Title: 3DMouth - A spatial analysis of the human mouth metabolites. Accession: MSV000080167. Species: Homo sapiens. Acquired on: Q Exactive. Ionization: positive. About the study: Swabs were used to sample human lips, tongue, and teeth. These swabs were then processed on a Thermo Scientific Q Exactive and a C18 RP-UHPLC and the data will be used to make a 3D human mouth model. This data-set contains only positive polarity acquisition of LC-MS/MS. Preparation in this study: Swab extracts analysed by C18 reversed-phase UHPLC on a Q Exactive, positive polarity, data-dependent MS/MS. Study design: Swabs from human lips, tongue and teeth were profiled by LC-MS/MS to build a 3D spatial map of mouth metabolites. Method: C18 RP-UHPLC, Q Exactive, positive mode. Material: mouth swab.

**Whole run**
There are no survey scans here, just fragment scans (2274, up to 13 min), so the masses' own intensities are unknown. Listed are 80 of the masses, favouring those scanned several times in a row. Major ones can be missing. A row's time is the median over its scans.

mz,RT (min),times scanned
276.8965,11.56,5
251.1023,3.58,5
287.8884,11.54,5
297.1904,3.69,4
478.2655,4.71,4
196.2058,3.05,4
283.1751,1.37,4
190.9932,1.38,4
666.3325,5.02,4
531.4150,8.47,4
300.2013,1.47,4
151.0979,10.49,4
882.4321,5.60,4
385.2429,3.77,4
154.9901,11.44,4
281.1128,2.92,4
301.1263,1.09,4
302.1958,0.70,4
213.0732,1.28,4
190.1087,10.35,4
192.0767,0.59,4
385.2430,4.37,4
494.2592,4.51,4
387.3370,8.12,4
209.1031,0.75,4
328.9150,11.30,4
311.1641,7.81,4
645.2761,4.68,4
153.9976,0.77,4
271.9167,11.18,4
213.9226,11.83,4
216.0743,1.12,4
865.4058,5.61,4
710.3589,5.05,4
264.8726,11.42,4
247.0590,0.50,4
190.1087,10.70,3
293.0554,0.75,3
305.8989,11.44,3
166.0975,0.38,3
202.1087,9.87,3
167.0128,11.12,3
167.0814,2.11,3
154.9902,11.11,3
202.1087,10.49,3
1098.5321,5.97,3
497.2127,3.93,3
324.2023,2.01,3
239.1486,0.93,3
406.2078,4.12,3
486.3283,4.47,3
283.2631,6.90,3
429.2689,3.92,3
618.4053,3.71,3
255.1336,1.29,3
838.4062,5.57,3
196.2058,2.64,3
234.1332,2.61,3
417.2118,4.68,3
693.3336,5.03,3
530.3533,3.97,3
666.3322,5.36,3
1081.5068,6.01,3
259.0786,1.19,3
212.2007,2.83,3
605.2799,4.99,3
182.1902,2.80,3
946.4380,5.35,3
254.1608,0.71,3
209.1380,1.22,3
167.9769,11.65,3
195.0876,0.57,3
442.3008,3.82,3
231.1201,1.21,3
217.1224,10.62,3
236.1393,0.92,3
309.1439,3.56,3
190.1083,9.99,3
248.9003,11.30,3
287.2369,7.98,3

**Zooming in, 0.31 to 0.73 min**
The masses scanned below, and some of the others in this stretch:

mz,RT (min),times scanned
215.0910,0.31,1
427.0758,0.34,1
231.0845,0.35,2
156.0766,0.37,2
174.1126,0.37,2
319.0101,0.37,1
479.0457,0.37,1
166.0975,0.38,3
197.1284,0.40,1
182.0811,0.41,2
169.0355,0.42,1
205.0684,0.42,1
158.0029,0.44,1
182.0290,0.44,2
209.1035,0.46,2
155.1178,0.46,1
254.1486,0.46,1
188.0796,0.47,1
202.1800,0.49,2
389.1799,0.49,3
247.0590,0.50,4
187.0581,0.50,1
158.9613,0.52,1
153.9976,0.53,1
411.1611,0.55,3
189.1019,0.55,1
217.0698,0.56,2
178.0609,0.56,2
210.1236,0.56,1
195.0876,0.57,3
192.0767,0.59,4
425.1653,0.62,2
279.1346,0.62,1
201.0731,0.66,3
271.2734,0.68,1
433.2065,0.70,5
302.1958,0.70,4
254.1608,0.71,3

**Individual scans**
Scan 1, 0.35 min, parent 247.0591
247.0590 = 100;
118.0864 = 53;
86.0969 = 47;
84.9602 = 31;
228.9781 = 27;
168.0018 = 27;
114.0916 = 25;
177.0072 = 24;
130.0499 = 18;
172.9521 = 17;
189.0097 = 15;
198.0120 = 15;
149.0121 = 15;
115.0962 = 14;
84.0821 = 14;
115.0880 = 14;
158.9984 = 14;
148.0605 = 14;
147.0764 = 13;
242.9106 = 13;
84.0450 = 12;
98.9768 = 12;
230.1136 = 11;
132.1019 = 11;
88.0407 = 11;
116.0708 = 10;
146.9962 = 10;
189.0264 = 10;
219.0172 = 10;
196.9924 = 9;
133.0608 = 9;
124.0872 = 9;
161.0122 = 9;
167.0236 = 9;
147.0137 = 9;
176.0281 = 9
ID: Low-mass fragments fit 130.0499 C5H8NO3+, 118.0864 C5H12NO2+, 116.0708 C5H10NO2+, 86.0969 C5H12N+, 84.0450 C4H6NO+. Commonly read as 86.0969 (leucine or isoleucine immonium), 84.0450 (glutamate or glutamine fragment), though other structures fit.

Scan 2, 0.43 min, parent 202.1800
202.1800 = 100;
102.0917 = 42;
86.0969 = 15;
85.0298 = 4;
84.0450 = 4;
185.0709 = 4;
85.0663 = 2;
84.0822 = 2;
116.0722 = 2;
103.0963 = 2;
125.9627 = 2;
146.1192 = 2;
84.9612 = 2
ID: Likely formula C11H23NO2 ([M+H]+, ion C11H24NO2+).
Peak formulas, by exact mass:
- 202.1800 = C11H24NO2+ precursor
- 102.0917 = C5H12NO+
- 86.0969 = C5H12N+
- 84.0450 = C4H6NO+
Chance of each structure for C11H23NO2 [M+H]+:
- 4-Hydroxy-1-(2-hydroxyethyl)-2,2,6,6-tetramethylpiperidine, CC1(C)CC(O)CC(C)(C)N1CCO: 0.20
- none of these: 0.80

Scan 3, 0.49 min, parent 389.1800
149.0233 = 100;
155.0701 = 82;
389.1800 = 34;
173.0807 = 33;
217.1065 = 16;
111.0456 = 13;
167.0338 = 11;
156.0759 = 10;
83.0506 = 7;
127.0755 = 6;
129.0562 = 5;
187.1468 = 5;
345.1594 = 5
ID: Tentatively 1,4,7,14,17-pentaoxacyclotricosane-8,13,18,23-tetrone, O=C1CCCCC(=O)OCCOC(=O)CCCCC(=O)OCCOCCO1 (C18H28O9, [M+H]+).
Peak formulas, by exact mass:
- 389.1800 = C18H29O9+ precursor
- 217.1065 = C10H17O5+
- 173.0807 = C8H13O4+
- 167.0338 = C8H7O4+
- 149.0233 = C8H5O3+
- 127.0755 = C7H11O2+
Chance of each structure for C18H28O9 [M+H]+:
- 1,4,7,14,17-pentaoxacyclotricosane-8,13,18,23-tetrone, O=C1CCCCC(=O)OCCOC(=O)CCCCC(=O)OCCOCCO1: 0.64
- none of these: 0.36

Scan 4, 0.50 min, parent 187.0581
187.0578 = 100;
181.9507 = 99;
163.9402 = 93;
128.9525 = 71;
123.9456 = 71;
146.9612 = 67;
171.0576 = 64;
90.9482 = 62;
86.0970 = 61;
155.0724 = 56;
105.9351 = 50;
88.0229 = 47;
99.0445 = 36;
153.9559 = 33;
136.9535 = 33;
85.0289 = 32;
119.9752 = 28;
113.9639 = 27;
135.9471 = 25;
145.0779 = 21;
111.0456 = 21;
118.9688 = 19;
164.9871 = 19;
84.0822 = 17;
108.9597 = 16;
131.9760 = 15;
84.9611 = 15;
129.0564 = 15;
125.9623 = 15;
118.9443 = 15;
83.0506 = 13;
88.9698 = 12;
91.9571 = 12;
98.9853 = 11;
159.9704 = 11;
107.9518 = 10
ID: Not annotated.

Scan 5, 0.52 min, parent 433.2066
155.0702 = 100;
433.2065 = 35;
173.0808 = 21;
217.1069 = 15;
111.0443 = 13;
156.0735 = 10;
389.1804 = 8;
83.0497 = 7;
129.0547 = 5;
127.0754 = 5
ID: Tentatively 1,4,7,14,17,20-hexaoxacyclohexacosane-8,13,21,26-tetrone, O=C1CCCCC(=O)OCCOCCOC(=O)CCCCC(=O)OCCOCCO1 (C20H32O10, [M+H]+). Likely class: Carboxylic acids and derivatives.
Peak formulas, by exact mass:
- 433.2065 = C20H33O10+ precursor
- 389.1804 = C18H29O9+
- 217.1069 = C10H17O5+
- 173.0808 = C8H13O4+
- 129.0547 = C6H9O3+
- 127.0754 = C7H11O2+
- 111.0443 = C6H7O2+
- 83.0497 = C5H7O+
Chance of each structure for C20H32O10 [M+H]+:
- 1,4,7,14,17,20-hexaoxacyclohexacosane-8,13,21,26-tetrone, O=C1CCCCC(=O)OCCOCCOC(=O)CCCCC(=O)OCCOCCO1: 0.67
- none of these: 0.33

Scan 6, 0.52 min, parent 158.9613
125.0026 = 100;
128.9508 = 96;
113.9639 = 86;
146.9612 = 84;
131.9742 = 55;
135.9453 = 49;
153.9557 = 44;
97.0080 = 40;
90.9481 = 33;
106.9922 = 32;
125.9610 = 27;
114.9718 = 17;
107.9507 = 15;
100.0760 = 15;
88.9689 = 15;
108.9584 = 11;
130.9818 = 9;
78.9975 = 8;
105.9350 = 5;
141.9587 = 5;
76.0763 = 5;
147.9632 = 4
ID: Likely salt cluster ion.

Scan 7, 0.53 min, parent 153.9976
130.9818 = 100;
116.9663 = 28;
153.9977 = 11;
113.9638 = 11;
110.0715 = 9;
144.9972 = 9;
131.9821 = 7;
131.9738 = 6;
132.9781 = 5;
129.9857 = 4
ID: Likely inorganic or metal-containing ion.

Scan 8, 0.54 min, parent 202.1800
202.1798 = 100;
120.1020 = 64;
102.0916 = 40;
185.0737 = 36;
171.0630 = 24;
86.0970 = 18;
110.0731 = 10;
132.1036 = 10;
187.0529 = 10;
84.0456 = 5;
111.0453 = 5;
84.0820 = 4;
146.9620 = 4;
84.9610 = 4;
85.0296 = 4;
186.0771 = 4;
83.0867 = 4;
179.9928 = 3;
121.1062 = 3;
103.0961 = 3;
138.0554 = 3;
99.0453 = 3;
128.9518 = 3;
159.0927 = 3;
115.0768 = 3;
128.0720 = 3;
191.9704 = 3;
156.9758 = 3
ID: Likely formula C11H23NO2 ([M+H]+, ion C11H24NO2+).
Peak formulas, by exact mass:
- 202.1798 = C11H24NO2+ precursor
- 120.1020 = C5H14NO2+
- 102.0916 = C5H12NO+
- 99.0453 = C5H7O2+
- 86.0970 = C5H12N+
- 85.0296 = C4H5O2+
- 83.0867 = C6H11+

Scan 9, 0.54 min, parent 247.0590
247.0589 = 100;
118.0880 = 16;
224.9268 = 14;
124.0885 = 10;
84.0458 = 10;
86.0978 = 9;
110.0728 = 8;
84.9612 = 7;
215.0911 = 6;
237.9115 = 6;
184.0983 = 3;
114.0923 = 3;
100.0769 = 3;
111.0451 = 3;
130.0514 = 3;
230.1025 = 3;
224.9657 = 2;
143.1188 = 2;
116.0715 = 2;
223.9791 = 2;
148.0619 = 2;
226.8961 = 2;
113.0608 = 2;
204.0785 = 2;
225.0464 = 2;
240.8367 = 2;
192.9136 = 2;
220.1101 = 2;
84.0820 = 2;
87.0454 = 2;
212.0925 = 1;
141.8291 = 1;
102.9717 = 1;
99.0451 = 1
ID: Best ion formula, uncertain: C9H12KN4O2+. Another ion of the same compound would help confirm this.

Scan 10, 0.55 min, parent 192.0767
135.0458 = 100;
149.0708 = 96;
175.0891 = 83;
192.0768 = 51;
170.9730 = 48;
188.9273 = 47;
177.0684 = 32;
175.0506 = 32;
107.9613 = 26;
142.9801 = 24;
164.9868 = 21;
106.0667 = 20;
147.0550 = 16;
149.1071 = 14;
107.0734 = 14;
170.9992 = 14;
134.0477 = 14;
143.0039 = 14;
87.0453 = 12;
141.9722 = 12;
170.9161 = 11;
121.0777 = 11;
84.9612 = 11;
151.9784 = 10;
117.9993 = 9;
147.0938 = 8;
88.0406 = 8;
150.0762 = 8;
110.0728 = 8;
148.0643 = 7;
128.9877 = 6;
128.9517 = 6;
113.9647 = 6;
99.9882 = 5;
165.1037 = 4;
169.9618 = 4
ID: The ion is C9H10N3O2+. A better scan would help confirm this. Much of the strong signal is not assigned to this ion.

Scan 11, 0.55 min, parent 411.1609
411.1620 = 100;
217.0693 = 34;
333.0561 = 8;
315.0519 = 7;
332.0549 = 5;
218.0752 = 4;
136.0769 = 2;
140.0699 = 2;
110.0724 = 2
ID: Tentatively 1,4,7,14,17-pentaoxacyclotricosane-8,13,18,23-tetrone, O=C1CCCCC(=O)OCCOC(=O)CCCCC(=O)OCCOCCO1 (C18H28O9, [M+Na]+). Another ion of the same compound would help confirm this.
Peak formulas, by exact mass:
- 411.1620 = C18H28NaO9+ precursor
- 217.0693 = C7H14NaO6+

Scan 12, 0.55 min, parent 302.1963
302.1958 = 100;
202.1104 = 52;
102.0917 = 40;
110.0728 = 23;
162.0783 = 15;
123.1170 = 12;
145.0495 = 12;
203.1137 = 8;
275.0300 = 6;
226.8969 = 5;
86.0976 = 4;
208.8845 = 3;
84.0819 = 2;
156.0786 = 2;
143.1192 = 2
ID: Likely formula C15H27NO5 ([M+H]+, ion C15H28NO5+). A better scan would help confirm this.
Peak formulas, by exact mass:
- 302.1958 = C15H28NO5+ precursor
- 145.0495 = C6H9O4+
- 123.1170 = C9H15+
- 102.0917 = C5H12NO+
- 86.0976 = C5H12N+
- 84.0819 = C5H10N+
Chance of each structure for C15H27NO5 [M+H]+:
- CC1(C)CC(O)CC(C)(C)N1CCOC(=O)CCC(=O)O: 0.42
- none of these: 0.58

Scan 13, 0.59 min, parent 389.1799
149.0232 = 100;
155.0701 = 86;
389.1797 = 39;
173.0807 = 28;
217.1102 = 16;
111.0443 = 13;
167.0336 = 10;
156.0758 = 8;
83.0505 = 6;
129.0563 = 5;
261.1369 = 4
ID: Tentatively 1,4,7,14,17-pentaoxacyclotricosane-8,13,18,23-tetrone, O=C1CCCCC(=O)OCCOC(=O)CCCCC(=O)OCCOCCO1 (C18H28O9, [M+H]+).
Peak formulas, by exact mass:
- 389.1797 = C18H29O9+ precursor
- 173.0807 = C8H13O4+
- 167.0336 = C8H7O4+
- 149.0232 = C8H5O3+
- 111.0443 = C6H7O2+
Chance of each structure for C18H28O9 [M+H]+:
- 1,4,7,14,17-pentaoxacyclotricosane-8,13,18,23-tetrone, O=C1CCCCC(=O)OCCOC(=O)CCCCC(=O)OCCOCCO1: 0.65
- none of these: 0.35

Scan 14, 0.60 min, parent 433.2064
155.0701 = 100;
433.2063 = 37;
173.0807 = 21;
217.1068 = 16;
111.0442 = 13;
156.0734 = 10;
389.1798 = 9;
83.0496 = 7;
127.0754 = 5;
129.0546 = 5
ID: Tentatively 1,4,7,14,17,20-hexaoxacyclohexacosane-8,13,21,26-tetrone, O=C1CCCCC(=O)OCCOCCOC(=O)CCCCC(=O)OCCOCCO1 (C20H32O10, [M+H]+). Likely class: Carboxylic acids and derivatives.
Peak formulas, by exact mass:
- 433.2063 = C20H33O10+ precursor
- 389.1798 = C18H29O9+
- 217.1068 = C10H17O5+
- 173.0807 = C8H13O4+
- 129.0546 = C6H9O3+
- 127.0754 = C7H11O2+
- 111.0442 = C6H7O2+
- 83.0496 = C5H7O+
Chance of each structure for C20H32O10 [M+H]+:
- 1,4,7,14,17,20-hexaoxacyclohexacosane-8,13,21,26-tetrone, O=C1CCCCC(=O)OCCOCCOC(=O)CCCCC(=O)OCCOCCO1: 0.67
- none of these: 0.33

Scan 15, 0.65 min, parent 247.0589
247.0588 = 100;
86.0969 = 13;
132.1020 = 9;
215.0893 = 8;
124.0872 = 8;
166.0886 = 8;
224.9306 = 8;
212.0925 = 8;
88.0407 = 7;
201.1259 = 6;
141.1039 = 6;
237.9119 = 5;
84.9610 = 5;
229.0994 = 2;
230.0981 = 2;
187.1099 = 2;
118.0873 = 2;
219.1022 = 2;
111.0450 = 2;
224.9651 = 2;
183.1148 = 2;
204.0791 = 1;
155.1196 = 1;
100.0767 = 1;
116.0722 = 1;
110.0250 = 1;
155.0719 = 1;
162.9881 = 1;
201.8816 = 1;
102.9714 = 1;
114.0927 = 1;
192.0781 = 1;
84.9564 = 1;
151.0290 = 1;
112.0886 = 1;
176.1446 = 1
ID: Best ion formula, uncertain: C9H12KN4O2+. Another ion of the same compound would help confirm this.

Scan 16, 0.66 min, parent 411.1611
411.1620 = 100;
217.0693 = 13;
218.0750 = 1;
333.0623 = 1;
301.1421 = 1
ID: Tentatively 1,4,7,14,17-pentaoxacyclotricosane-8,13,18,23-tetrone, O=C1CCCCC(=O)OCCOC(=O)CCCCC(=O)OCCOCCO1 (C18H28O9, [M+Na]+). Another ion of the same compound would help confirm this.
Peak formulas, by exact mass:
- 411.1620 = C18H28NaO9+ precursor
- 301.1421 = C16H22NaO4+
- 217.0693 = C7H14NaO6+

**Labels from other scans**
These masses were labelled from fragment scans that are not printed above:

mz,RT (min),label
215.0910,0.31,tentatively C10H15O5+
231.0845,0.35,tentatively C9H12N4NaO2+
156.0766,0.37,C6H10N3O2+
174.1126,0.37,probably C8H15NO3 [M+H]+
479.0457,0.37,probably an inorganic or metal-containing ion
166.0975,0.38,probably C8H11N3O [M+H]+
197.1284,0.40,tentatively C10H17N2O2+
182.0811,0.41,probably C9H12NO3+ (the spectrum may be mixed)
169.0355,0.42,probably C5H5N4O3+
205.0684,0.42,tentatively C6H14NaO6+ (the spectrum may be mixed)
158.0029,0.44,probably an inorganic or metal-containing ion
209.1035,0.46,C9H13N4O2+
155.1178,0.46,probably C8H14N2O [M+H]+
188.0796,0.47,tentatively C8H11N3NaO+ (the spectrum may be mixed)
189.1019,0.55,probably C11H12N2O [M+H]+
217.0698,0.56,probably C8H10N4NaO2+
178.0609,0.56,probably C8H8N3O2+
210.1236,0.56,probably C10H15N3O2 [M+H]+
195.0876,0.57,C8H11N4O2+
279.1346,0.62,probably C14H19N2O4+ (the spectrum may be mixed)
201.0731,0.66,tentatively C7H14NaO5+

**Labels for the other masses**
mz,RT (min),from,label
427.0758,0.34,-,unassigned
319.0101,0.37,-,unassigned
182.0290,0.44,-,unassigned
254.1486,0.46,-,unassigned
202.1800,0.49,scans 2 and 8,probably C11H23NO2 [M+H]+
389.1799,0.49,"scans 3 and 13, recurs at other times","tentatively 1,4,7,14,17-pentaoxacyclotricosane-8,13,18,23-tetrone, C18H28O9 [M+H]+, usually a lab contaminant (perhaps background, or a peak's tail)"
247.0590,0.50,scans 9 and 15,tentatively C9H12KN4O2+
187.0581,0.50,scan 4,unassigned
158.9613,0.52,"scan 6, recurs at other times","probably a salt cluster ion (perhaps background, or a peak's tail)"
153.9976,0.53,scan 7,probably an inorganic or metal-containing ion
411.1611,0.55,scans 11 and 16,"tentatively 1,4,7,14,17-pentaoxacyclotricosane-8,13,18,23-tetrone, C18H28O9 [M+Na]+, usually a lab contaminant"
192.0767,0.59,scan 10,probably C9H10N3O2+ (the spectrum may be mixed)
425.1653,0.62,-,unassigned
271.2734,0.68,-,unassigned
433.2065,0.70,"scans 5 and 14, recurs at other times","tentatively 1,4,7,14,17,20-hexaoxacyclohexacosane-8,13,21,26-tetrone, C20H32O10 [M+H]+, usually a lab contaminant (perhaps background, or a peak's tail)"
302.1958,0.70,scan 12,probably C15H27NO5 [M+H]+
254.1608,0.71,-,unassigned